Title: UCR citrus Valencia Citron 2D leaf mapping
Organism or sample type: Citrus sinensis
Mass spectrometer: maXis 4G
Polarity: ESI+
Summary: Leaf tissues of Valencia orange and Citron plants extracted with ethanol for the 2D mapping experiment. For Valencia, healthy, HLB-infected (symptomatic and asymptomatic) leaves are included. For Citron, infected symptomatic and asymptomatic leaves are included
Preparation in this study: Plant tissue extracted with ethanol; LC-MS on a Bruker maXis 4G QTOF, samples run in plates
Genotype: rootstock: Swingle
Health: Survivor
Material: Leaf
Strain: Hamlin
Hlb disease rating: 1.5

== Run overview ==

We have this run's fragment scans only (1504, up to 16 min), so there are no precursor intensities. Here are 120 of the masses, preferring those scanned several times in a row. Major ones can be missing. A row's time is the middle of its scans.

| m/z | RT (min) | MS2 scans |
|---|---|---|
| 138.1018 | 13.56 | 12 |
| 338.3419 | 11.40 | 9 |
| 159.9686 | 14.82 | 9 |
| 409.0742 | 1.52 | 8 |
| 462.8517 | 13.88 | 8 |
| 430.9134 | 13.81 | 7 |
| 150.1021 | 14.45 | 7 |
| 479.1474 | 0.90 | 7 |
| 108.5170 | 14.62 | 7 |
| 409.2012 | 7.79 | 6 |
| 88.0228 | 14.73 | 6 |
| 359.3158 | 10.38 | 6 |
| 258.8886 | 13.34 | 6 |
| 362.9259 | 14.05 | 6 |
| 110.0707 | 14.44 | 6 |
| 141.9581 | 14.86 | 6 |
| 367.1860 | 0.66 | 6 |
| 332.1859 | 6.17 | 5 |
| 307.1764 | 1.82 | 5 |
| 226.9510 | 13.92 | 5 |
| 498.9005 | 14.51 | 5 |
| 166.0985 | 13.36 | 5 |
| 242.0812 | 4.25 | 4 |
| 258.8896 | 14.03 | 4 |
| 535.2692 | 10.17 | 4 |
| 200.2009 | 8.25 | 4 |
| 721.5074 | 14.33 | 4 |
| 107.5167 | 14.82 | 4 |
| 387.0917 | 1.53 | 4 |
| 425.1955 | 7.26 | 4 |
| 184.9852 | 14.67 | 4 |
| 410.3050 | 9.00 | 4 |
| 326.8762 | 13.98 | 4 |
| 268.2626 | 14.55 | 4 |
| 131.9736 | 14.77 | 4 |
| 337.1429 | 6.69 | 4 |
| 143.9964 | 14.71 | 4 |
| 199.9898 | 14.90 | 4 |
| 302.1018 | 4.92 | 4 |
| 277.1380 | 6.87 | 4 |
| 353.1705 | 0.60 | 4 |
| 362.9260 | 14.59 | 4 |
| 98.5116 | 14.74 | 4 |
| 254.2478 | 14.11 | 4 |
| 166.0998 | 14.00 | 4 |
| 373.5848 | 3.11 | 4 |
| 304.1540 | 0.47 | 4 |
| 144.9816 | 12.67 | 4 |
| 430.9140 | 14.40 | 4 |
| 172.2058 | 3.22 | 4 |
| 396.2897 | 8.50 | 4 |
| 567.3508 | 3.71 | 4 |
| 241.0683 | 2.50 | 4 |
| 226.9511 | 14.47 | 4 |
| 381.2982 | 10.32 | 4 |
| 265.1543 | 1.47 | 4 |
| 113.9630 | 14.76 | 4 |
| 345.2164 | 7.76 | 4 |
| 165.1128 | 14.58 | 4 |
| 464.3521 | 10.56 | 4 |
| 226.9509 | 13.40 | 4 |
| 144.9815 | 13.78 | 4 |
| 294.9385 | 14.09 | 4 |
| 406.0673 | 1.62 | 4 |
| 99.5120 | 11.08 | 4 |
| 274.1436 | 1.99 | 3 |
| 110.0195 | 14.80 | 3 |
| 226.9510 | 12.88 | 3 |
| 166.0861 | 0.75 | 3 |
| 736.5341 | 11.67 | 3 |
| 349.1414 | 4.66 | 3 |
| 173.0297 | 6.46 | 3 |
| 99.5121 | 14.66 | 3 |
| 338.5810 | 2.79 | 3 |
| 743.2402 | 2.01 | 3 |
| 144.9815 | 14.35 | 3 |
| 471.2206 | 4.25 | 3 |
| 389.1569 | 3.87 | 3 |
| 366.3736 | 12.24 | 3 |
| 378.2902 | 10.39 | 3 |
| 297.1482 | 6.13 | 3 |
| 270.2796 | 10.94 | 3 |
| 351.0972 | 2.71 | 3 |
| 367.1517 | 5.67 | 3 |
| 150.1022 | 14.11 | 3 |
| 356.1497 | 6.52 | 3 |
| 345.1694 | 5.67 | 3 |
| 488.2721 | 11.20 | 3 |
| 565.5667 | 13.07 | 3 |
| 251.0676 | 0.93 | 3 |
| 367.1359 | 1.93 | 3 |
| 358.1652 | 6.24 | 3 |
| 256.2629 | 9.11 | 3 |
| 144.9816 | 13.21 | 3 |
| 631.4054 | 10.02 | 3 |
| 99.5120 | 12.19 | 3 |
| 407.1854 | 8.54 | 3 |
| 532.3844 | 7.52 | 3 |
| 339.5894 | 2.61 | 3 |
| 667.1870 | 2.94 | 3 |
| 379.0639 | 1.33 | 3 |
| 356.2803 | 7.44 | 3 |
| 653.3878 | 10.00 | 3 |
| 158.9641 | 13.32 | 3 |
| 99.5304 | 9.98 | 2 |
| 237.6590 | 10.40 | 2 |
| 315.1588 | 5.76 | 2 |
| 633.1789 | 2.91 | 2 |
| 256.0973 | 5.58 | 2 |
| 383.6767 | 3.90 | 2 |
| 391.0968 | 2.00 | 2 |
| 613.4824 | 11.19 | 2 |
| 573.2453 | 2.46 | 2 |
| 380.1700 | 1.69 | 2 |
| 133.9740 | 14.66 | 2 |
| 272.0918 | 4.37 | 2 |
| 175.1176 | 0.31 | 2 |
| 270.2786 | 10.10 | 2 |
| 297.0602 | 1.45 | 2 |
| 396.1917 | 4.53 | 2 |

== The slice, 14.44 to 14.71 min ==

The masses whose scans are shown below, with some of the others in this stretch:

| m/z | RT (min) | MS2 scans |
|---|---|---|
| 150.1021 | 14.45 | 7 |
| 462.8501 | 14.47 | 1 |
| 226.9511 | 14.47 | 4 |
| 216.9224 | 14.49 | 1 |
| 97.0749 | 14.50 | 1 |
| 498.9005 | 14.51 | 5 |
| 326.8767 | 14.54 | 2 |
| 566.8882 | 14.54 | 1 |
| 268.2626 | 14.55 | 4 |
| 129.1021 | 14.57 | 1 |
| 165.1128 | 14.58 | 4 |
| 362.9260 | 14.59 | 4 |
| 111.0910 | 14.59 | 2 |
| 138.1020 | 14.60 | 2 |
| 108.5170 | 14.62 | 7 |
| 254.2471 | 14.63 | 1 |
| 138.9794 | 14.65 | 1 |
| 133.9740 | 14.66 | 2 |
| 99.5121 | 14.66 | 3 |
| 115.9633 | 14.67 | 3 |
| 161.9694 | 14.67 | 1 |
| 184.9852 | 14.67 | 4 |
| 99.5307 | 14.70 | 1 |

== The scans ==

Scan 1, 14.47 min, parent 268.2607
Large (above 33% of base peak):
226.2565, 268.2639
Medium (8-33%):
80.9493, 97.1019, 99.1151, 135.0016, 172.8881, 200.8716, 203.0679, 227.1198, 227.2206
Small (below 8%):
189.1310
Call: Best ion formula, uncertain: C17H34NO+. A better scan would help confirm this.

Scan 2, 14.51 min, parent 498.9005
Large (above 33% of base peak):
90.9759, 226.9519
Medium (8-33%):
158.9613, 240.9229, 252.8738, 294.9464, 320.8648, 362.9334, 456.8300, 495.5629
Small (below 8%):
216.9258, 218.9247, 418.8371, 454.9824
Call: Reads as salt cluster ion. A better scan would help confirm this.

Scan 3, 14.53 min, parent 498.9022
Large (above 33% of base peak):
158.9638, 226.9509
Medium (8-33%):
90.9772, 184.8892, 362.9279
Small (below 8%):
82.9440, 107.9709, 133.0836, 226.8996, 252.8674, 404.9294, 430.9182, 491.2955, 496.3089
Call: Reads as salt cluster ion.

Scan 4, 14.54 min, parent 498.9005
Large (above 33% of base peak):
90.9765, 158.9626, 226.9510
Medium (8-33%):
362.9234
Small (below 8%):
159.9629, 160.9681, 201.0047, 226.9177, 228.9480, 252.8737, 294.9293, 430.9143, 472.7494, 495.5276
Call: Reads as salt cluster ion.

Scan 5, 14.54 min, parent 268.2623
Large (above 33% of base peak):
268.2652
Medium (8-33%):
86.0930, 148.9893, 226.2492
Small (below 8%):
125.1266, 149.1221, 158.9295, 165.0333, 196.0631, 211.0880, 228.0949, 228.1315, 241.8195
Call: Composition C17H34NO+; not identified further. A better scan would help confirm this.

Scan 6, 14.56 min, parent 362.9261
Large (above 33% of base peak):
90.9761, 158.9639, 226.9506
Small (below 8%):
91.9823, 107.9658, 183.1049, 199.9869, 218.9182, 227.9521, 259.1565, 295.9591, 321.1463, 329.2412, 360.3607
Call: Reads as salt cluster ion.

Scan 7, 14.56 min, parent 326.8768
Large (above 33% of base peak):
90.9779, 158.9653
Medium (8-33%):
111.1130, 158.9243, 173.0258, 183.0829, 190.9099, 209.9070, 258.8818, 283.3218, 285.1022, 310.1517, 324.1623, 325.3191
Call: Reads as inorganic or metal-containing ion. A better scan would help confirm this.

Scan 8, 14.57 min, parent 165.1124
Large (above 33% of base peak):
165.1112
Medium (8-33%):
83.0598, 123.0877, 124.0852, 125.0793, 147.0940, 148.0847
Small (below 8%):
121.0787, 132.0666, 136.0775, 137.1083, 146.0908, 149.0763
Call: Possibly a dimer of the ion at 83.0598. Losses from the precursor: NH3 to 148.0847. Small ions: 137.1083 C8H13N2+.

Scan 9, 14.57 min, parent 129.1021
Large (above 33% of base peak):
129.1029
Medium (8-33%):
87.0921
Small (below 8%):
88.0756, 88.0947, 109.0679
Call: Likely formula C6H12N2O ([M+H]+, ion C6H13N2O+).
Peak assignments:
- 129.1029: C6H13N2O+ precursor
- 88.0756: C4H10NO+ (C2H3N lost)
- 87.0921: C4H11N2+ (C2H2O lost)
Chance of each structure for C6H12N2O [M+H]+:
- 1-Acetylpiperazine, CC(=O)N1CCNCC1: 15%
- not listed: 85%

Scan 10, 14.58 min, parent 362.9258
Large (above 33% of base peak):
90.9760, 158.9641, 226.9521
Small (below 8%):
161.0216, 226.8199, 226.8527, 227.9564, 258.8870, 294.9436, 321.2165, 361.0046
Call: Reads as salt cluster ion.

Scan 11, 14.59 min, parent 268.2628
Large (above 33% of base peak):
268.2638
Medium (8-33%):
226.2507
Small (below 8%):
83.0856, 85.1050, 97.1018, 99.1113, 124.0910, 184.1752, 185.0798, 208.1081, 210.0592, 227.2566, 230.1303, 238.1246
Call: Best ion formula, uncertain: C17H34NO+.

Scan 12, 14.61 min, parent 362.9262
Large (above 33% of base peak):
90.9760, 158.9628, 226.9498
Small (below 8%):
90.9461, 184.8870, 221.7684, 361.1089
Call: Reads as salt cluster ion.

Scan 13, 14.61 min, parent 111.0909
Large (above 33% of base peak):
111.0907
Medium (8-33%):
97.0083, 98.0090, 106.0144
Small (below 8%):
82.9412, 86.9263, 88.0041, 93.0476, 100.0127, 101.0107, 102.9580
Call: Best ion formula, uncertain: C6H11N2+. A better scan would help confirm this.

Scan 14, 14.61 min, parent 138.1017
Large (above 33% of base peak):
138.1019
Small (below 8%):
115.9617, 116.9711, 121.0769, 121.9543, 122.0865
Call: Likely formula C7H11N3 ([M+H]+, ion C7H12N3+).

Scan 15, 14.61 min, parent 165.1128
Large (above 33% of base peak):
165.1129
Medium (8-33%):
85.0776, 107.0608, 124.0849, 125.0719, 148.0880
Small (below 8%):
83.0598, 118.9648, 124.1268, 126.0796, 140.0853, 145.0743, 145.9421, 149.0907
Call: Composition C8H13N4+; not identified further. A better scan would help confirm this.

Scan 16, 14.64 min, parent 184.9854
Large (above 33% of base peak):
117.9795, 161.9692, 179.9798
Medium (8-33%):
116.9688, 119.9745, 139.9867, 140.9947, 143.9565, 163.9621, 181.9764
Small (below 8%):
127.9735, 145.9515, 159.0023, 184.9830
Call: Reads as inorganic or metal-containing ion.

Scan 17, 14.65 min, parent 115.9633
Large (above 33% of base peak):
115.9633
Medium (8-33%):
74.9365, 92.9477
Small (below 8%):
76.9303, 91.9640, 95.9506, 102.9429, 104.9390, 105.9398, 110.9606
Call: Reads as inorganic or metal-containing ion.

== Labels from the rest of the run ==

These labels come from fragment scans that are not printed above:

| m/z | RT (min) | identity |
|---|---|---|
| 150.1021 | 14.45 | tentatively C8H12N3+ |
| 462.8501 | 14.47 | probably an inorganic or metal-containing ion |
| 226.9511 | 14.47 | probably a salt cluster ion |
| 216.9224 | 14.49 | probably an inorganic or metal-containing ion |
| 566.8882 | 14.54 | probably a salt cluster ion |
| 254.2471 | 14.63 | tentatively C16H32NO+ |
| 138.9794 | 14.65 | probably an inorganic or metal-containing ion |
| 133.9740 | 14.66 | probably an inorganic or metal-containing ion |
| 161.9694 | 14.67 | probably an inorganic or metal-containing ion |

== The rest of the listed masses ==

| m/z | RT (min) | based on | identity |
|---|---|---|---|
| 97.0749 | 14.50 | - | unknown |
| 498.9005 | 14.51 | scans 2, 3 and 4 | probably a salt cluster ion |
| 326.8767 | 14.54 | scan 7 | probably an inorganic or metal-containing ion |
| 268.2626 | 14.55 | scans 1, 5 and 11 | tentatively C17H34NO+ |
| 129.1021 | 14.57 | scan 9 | probably C6H12N2O [M+H]+ |
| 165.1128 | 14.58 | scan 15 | probably C8H13N4+ |
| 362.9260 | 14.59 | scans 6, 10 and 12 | probably a salt cluster ion |
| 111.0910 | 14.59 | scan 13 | tentatively C6H11N2+ |
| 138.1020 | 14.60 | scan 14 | probably C7H11N3 [M+H]+ |
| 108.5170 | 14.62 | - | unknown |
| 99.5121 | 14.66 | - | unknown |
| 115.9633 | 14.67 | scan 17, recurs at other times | probably an inorganic or metal-containing ion (perhaps background, or a peak's tail) |
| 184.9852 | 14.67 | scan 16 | probably an inorganic or metal-containing ion |
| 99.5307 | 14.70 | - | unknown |